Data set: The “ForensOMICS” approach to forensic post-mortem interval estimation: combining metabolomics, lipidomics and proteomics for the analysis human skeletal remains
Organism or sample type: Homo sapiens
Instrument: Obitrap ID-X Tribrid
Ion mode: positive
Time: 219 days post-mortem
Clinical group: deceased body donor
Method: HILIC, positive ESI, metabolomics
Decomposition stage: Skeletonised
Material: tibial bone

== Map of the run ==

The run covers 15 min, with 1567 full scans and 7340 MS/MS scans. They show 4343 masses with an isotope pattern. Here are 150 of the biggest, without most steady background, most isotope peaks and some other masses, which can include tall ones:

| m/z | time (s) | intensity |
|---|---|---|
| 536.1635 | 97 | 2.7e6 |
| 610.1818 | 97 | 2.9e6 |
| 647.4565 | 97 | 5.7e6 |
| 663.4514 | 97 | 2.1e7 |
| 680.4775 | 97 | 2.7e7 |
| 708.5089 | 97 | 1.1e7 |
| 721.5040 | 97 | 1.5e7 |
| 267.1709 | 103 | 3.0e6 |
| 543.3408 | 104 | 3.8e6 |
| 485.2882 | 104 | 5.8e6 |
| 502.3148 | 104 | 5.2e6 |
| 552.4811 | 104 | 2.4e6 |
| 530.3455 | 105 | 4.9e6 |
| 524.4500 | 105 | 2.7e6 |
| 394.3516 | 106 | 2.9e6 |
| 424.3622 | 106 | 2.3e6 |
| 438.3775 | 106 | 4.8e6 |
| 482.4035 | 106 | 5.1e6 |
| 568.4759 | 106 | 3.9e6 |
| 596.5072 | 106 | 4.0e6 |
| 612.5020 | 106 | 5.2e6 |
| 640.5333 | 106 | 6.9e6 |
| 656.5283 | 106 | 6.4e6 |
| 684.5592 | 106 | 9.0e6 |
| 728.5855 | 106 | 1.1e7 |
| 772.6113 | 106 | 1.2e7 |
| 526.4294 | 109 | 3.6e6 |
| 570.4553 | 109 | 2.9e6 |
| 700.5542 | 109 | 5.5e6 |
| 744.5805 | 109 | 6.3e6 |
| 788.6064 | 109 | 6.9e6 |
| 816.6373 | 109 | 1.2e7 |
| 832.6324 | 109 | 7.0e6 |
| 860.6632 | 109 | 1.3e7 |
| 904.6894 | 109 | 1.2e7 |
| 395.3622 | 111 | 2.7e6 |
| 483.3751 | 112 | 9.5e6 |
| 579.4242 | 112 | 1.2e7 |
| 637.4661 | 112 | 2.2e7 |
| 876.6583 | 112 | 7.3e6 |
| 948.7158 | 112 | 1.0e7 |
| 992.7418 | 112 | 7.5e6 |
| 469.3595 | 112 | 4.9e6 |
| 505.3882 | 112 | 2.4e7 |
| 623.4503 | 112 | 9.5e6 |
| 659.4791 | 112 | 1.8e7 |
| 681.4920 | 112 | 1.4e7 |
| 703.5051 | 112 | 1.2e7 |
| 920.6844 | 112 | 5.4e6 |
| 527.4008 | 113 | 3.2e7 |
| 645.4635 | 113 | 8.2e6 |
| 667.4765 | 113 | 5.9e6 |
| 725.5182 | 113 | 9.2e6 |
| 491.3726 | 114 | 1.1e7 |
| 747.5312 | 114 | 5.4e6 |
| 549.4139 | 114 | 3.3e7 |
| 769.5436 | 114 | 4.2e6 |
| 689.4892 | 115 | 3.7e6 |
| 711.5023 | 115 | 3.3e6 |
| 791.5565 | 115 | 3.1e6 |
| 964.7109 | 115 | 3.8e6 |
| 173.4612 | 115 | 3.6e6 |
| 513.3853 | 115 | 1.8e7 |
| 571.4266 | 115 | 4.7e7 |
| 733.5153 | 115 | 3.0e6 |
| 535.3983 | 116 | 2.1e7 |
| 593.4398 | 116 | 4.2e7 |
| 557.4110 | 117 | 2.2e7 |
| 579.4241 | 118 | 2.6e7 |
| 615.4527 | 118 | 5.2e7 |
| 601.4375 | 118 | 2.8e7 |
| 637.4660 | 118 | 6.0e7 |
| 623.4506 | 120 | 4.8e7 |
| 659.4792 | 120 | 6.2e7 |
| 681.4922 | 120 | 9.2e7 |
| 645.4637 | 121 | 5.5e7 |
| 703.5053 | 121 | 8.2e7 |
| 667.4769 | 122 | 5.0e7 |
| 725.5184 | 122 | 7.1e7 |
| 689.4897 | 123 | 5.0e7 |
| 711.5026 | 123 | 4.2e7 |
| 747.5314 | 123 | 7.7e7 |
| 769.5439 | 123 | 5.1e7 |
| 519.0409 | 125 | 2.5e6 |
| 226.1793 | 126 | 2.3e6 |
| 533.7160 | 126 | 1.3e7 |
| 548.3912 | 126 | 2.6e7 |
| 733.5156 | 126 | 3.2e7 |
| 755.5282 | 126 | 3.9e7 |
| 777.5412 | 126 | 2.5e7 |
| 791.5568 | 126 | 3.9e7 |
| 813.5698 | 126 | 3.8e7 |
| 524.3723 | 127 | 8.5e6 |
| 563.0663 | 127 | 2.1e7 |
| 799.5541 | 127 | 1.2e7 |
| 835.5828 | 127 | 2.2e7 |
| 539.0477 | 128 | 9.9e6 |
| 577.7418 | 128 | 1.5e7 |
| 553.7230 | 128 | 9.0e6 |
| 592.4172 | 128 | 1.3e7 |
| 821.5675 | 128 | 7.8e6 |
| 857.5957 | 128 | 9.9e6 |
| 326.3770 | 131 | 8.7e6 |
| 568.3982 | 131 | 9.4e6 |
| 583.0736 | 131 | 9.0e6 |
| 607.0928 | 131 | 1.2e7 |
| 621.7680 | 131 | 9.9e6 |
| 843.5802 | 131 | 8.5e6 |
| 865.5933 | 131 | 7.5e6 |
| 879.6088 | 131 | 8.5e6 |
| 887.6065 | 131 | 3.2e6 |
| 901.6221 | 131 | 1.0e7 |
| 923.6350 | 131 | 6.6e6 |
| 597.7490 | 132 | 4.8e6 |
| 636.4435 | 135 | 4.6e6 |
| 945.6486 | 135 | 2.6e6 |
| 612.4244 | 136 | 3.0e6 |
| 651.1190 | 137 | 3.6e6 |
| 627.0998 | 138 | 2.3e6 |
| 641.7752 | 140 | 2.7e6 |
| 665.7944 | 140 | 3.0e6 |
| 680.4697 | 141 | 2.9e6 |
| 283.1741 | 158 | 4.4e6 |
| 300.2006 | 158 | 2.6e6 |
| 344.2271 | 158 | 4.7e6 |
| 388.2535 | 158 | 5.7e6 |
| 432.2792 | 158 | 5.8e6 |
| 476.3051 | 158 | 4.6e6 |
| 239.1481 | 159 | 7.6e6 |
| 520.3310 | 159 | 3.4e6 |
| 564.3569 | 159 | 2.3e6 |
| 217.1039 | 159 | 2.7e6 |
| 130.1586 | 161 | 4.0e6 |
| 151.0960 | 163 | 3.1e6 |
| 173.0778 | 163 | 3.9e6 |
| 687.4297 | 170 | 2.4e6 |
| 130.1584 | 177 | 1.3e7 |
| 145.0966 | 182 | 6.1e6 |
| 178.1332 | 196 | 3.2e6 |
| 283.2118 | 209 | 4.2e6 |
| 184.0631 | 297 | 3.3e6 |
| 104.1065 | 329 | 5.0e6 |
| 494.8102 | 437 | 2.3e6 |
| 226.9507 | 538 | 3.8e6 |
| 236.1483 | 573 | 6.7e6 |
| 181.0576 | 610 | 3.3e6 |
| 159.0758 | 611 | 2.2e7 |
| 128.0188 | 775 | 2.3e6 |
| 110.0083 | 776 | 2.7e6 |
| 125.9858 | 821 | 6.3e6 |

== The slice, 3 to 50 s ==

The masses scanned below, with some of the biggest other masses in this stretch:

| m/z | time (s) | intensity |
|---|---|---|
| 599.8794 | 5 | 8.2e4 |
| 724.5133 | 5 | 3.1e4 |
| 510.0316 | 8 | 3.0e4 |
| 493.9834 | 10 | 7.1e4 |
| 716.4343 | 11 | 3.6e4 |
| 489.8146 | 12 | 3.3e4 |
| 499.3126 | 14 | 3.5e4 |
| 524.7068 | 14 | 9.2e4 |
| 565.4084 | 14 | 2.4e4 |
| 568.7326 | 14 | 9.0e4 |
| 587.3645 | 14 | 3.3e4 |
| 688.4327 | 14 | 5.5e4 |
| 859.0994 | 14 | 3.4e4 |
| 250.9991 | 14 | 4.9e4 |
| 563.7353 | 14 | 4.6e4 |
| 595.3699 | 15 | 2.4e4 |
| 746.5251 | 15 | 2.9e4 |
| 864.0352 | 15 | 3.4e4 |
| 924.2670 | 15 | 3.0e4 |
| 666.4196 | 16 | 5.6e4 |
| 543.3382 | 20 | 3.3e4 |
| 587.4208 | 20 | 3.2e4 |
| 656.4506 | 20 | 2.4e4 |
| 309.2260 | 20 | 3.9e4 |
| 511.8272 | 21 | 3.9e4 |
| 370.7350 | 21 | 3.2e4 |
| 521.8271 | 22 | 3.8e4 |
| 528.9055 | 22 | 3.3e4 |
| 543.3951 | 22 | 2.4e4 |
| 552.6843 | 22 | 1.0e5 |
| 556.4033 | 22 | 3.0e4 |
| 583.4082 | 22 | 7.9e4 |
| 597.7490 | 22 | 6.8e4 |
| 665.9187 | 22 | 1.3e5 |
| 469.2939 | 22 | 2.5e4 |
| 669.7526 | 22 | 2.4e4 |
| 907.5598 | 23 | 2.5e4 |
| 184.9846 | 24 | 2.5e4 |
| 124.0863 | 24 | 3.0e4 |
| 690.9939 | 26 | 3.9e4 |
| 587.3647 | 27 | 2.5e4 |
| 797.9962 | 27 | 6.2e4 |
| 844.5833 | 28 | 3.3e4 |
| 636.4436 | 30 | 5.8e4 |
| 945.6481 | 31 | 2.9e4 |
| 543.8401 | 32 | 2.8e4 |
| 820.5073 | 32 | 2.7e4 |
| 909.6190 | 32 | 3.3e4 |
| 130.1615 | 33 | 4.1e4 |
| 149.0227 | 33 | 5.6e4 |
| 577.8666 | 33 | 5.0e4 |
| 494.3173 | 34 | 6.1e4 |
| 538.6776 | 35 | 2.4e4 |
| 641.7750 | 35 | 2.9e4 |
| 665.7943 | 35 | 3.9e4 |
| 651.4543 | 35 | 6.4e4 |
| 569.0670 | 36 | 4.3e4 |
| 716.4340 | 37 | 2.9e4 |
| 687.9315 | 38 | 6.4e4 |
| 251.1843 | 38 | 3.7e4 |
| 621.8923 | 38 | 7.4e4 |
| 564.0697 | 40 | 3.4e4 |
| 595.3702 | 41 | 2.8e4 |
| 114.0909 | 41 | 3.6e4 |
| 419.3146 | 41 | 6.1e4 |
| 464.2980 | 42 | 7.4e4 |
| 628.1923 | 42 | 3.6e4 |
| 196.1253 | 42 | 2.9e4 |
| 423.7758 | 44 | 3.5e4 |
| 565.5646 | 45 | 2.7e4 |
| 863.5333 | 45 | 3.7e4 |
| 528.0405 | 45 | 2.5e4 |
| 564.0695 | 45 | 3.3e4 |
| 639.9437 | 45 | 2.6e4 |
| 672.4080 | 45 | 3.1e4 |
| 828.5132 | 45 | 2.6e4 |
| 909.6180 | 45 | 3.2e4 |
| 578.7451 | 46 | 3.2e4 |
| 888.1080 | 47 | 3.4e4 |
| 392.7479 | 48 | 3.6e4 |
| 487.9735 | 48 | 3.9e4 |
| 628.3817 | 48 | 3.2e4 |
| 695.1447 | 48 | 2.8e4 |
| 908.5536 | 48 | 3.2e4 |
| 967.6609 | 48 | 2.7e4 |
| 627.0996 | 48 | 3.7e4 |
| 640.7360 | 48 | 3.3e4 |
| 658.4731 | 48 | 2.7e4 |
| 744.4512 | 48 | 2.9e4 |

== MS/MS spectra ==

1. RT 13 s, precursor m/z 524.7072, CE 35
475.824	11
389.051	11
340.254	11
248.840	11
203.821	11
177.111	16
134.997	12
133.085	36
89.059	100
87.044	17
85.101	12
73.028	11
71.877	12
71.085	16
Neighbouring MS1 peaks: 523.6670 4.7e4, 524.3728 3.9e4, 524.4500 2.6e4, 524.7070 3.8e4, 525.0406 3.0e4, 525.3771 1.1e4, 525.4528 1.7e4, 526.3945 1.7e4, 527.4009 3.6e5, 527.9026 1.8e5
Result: No confident formula. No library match. The spectrum may be mixed.

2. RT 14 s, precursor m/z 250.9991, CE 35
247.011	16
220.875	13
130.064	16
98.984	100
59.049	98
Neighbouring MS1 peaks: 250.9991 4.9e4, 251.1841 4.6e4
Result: Tentative composition C6H14Cl2O4P+.
Peaks:
  m/z 59.049 C3H7O+ (C3H7Cl2O3P lost)
Candidates for C6H13Cl2O4P [M+H]+, with the chance of each:
  Bis-(1-chloro-2-propyl) phosphate, CC(CCl)OP(=O)(O)OC(C)CCl (23%)
  something else (77%)

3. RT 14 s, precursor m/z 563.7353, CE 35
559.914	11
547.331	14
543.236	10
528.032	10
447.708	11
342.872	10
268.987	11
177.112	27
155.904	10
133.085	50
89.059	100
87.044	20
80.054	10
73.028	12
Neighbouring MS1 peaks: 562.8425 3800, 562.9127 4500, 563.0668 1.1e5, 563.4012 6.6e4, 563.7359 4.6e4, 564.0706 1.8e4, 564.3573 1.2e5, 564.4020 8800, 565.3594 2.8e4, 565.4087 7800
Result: No confident formula. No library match. The spectrum may be mixed.

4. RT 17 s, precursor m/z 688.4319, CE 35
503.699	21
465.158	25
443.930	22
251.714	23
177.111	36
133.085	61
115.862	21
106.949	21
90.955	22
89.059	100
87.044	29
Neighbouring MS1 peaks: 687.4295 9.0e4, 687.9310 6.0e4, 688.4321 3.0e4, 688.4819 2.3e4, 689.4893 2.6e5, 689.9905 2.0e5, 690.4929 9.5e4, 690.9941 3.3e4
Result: No confident formula. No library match. The spectrum may be mixed.

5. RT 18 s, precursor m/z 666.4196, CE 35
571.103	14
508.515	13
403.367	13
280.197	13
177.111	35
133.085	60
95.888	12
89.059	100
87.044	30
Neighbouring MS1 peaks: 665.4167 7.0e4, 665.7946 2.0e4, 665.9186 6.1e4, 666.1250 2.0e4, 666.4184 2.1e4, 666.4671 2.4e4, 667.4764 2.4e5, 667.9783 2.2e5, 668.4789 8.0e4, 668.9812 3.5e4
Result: No confident formula. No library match. The spectrum may be mixed.

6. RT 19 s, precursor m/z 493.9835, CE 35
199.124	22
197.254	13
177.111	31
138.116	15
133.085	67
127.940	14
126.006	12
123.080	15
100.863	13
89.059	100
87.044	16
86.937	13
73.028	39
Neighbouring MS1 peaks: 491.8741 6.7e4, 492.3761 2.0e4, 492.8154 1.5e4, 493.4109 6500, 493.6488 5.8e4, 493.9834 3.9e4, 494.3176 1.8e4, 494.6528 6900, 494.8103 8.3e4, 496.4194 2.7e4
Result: No confident formula. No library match. The spectrum may be mixed.

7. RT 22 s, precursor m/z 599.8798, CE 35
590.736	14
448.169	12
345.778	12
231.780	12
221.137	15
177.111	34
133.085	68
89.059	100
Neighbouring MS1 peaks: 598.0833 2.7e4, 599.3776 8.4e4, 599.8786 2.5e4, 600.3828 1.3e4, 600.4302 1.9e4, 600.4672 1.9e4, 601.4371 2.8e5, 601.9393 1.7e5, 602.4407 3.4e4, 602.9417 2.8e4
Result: No confident formula. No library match. The spectrum may be mixed.

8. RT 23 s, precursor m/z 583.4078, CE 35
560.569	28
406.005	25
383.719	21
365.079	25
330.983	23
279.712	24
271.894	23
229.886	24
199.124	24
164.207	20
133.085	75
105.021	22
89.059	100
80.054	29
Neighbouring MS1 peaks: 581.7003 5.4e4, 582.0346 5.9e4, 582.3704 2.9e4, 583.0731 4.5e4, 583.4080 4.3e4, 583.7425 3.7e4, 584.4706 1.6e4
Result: No confident formula. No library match. The spectrum may be mixed.

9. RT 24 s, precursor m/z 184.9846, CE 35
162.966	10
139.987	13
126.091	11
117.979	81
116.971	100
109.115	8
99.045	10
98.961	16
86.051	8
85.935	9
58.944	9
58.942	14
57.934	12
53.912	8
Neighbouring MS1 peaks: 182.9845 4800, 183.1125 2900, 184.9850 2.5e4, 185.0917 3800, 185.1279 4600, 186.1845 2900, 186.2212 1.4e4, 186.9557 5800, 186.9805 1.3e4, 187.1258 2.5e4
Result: Reads as inorganic or metal-containing ion.

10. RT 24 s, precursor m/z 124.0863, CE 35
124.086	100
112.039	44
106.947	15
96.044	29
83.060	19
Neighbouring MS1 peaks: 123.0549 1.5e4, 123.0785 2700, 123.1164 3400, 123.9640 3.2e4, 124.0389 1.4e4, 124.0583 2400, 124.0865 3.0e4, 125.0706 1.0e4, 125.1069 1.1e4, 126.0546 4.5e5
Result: Tentative composition C6H10N3+. The call may need more than this one scan. The spectrum may be mixed.

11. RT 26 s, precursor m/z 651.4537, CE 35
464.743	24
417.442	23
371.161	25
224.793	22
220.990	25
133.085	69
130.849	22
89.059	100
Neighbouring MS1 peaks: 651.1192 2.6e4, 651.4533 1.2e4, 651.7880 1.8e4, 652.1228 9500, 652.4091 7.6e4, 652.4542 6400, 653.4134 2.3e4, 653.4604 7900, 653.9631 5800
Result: No confident formula. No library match. The spectrum may be mixed.

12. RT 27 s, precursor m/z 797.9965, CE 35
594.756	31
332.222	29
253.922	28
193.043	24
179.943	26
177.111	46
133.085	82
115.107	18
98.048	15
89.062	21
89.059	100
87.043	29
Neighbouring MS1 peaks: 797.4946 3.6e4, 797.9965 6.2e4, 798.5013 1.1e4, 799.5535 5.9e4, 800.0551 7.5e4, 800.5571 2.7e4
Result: No confident formula. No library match.

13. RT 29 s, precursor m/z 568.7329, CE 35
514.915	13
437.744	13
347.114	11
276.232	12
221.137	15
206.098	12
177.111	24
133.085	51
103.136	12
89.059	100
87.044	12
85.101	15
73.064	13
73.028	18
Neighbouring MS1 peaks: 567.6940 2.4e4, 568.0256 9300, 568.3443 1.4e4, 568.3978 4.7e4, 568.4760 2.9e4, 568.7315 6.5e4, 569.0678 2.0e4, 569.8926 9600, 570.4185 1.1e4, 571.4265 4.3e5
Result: No confident formula. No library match. The spectrum may be mixed.

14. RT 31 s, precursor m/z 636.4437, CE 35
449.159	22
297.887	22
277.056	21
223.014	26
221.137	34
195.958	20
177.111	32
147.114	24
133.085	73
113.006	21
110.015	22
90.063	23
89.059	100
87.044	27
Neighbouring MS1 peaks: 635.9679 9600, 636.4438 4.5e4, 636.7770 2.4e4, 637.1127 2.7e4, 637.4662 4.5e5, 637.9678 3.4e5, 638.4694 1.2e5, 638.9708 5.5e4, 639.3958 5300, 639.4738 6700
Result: No confident formula. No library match.

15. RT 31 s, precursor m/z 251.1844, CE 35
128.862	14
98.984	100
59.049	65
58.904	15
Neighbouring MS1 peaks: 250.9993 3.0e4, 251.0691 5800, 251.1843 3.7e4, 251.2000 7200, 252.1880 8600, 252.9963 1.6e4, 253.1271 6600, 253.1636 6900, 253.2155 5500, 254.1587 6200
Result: Tentative composition C12H27O5+. A better scan would help confirm this. Much of the strong signal is not assigned to this ion. The spectrum may be mixed.

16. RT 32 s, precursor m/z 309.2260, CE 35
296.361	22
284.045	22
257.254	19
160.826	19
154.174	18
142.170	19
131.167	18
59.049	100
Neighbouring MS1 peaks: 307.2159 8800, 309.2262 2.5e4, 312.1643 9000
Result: [M+H]+ of C15H32O6; a weak lead is PPG (5), CC(O)COC(C)COC(C)COC(C)COC(C)CO or something close to it. Much of the strong signal is not assigned to this ion.

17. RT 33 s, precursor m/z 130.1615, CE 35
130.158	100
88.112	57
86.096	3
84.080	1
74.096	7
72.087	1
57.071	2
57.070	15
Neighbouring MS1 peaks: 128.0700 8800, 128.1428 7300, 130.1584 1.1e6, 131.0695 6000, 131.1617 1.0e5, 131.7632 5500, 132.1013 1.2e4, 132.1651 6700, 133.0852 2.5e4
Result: No confident formula. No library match. The spectrum may be mixed.

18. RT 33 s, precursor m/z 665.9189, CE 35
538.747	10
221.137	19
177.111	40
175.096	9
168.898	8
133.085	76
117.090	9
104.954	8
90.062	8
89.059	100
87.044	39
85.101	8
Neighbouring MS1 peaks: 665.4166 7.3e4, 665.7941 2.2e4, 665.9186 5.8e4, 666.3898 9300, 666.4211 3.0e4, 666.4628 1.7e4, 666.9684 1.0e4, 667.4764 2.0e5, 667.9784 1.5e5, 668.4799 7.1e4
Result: Candidate ion formulas, none certain: C14H19BrCl2N3O18+, score 0.10. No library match. The spectrum may be mixed.

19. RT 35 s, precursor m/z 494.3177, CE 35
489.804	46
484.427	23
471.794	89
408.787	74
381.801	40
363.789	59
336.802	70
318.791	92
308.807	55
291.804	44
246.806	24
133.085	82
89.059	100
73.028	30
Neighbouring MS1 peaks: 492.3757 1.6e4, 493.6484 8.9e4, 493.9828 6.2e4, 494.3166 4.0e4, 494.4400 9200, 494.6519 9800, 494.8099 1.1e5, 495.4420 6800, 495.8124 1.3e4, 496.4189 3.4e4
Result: No confident formula. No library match. The spectrum may be mixed.

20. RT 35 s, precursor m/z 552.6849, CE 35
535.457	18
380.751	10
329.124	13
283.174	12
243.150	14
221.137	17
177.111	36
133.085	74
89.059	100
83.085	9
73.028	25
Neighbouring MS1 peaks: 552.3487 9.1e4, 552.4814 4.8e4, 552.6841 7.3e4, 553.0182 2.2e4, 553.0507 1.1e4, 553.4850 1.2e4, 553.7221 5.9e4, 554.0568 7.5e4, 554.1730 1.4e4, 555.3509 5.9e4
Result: No confident formula. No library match. The spectrum may be mixed.

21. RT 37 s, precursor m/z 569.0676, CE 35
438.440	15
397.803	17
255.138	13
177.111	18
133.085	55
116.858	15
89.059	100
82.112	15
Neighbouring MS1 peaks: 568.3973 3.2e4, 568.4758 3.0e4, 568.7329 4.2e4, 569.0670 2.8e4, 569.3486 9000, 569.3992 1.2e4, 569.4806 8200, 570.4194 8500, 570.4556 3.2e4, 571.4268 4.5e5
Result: No confident formula. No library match. The spectrum may be mixed.

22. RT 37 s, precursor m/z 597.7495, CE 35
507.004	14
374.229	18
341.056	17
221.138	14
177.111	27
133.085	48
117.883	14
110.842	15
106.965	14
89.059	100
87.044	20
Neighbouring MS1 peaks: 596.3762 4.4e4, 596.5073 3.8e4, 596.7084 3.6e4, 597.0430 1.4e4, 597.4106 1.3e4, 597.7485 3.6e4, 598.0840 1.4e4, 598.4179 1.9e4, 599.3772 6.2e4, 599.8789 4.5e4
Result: No confident formula. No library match.

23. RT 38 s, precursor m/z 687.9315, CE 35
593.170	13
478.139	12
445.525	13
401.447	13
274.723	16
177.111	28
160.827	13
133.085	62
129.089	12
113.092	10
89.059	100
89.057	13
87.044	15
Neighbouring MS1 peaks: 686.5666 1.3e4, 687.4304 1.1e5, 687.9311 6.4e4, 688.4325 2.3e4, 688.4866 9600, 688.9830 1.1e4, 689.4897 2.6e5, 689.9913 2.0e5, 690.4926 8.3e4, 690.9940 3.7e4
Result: No confident formula. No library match. The spectrum may be mixed.

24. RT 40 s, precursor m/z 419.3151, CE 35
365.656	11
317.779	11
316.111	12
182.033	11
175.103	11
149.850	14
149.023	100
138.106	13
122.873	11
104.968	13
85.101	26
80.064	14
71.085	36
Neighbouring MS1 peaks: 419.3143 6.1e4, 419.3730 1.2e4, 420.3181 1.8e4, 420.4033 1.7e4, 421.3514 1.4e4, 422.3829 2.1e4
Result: Tentative composition C26H43O4+. Likely class: Benzene and substituted derivatives.
Peaks:
  m/z 71.085 C5H11+
  m/z 85.101 C6H13+
  m/z 149.023 C8H5O3+

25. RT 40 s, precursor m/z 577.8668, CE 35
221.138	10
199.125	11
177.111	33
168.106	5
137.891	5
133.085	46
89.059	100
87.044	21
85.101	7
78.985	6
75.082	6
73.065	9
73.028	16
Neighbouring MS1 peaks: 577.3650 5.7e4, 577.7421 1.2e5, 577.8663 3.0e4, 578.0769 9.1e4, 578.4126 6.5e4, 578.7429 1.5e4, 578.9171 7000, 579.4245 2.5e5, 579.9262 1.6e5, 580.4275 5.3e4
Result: No confident formula. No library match. The spectrum may be mixed.

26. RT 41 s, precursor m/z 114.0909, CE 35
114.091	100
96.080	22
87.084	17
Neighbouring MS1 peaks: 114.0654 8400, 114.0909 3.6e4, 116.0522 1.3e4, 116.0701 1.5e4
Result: C6H12NO+; most likely C6H11NO as [M+H]+. No structure assigned. A better scan would help confirm this.
Peaks:
  m/z 96.080 C6H10N+ (H2O lost)
  m/z 114.091 C6H12NO+ precursor
Candidates for C6H11NO [M+H]+, with the chance of each:
  Caprolactam, OC1=NCCCCC1 (32%)
  2-amino-3-methylidenepent-4-en-2-ol, C=CC(=C)C(C)(N)O (6%)
  2-methyl-1,2,3,6-tetrahydropyridin-3-ol, CC1NCC=CC1O (4%)
  something else (58%)

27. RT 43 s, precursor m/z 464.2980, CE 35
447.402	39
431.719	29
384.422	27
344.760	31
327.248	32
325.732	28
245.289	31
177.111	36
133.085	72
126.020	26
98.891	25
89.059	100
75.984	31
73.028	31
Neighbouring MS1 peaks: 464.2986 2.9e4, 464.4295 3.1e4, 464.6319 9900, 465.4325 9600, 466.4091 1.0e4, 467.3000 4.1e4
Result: Tentative composition C26H42NO6+. A better scan would help confirm this. Much of the strong signal is not assigned to this ion. The spectrum may be mixed.

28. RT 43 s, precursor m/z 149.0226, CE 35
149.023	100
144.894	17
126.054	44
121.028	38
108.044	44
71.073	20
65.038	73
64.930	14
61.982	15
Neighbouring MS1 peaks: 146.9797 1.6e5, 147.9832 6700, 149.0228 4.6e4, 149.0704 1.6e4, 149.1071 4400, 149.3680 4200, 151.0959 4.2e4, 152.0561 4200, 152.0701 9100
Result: The ion is C8H5O3+.

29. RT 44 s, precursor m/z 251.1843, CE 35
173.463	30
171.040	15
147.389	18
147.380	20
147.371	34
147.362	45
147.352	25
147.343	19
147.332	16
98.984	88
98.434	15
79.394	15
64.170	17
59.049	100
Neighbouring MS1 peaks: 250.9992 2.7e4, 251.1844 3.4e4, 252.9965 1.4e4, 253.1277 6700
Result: Tentative composition C12H27O5+. Much of the strong signal is not assigned to this ion.

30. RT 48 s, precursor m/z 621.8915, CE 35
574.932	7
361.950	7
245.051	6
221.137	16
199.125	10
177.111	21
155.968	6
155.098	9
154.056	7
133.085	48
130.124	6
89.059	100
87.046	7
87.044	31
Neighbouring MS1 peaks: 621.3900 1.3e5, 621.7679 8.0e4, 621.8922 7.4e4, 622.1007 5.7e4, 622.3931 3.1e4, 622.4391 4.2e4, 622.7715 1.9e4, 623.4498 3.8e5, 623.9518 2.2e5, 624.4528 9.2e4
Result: No confident formula. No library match. The spectrum may be mixed.

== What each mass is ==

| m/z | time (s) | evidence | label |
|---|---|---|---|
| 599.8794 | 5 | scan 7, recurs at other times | no label (perhaps background, or a peak's tail) |
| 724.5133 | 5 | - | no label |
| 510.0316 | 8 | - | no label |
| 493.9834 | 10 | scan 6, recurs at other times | no label (perhaps background, or a peak's tail) |
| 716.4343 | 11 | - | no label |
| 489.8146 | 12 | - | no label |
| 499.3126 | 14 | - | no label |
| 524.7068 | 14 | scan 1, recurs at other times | no label (perhaps background, or a peak's tail) |
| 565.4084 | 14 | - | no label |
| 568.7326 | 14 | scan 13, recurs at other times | no label (perhaps background, or a peak's tail) |
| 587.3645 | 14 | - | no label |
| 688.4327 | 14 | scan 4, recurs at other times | no label (perhaps background, or a peak's tail) |
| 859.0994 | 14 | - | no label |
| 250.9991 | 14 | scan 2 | tentatively C6H14Cl2O4P+ |
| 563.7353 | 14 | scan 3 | no label |
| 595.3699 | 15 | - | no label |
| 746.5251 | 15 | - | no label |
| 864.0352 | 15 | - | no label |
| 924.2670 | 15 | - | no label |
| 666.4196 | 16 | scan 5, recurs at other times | no label (perhaps background, or a peak's tail) |
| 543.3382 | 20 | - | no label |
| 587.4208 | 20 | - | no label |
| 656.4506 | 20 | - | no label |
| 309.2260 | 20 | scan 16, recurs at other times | tentatively PPG (5) or an isomer, C15H32O6 [M+H]+ (the spectrum may be mixed), usually a lab contaminant (perhaps background, or a peak's tail) |
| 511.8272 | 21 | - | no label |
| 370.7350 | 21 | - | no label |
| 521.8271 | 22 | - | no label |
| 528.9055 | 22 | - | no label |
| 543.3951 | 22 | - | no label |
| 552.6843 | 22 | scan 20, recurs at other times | no label (perhaps background, or a peak's tail) |
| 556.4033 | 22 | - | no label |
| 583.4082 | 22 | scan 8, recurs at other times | no label (perhaps background, or a peak's tail) |
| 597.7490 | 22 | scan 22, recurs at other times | no label (perhaps background, or a peak's tail) |
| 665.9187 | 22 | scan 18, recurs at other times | no label (perhaps background, or a peak's tail) |
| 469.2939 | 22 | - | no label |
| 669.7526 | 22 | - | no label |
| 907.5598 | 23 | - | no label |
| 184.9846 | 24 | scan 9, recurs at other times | probably an inorganic or metal-containing ion (perhaps background, or a peak's tail) |
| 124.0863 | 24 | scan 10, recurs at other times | tentatively C6H10N3+ (the spectrum may be mixed) (perhaps background, or a peak's tail) |
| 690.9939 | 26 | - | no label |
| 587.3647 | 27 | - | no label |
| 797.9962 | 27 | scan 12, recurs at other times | no label (perhaps background, or a peak's tail) |
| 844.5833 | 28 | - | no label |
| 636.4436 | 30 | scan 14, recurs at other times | no label (perhaps background, or a peak's tail) |
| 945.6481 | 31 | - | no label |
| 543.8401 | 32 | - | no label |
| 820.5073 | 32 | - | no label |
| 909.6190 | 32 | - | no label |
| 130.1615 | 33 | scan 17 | no label |
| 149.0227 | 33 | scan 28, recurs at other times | probably C8H5O3+ (perhaps background, or a peak's tail) |
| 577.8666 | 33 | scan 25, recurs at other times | no label (perhaps background, or a peak's tail) |
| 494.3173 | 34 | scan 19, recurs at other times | no label (perhaps background, or a peak's tail) |
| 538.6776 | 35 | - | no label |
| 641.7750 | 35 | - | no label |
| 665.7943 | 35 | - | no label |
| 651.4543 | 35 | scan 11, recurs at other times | no label (perhaps background, or a peak's tail) |
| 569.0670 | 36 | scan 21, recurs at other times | no label (perhaps background, or a peak's tail) |
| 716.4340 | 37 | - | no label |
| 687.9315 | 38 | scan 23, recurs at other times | no label (perhaps background, or a peak's tail) |
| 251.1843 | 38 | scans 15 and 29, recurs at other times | tentatively C12H27O5+ (the spectrum may be mixed) (perhaps background, or a peak's tail) |
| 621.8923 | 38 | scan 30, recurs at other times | no label (perhaps background, or a peak's tail) |
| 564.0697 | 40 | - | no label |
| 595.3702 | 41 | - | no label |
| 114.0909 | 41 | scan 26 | probably C6H11NO [M+H]+ |
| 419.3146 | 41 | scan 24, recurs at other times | tentatively C26H43O4+ (perhaps background, or a peak's tail) |
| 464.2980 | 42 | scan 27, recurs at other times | tentatively C26H42NO6+ (the spectrum may be mixed) (perhaps background, or a peak's tail) |
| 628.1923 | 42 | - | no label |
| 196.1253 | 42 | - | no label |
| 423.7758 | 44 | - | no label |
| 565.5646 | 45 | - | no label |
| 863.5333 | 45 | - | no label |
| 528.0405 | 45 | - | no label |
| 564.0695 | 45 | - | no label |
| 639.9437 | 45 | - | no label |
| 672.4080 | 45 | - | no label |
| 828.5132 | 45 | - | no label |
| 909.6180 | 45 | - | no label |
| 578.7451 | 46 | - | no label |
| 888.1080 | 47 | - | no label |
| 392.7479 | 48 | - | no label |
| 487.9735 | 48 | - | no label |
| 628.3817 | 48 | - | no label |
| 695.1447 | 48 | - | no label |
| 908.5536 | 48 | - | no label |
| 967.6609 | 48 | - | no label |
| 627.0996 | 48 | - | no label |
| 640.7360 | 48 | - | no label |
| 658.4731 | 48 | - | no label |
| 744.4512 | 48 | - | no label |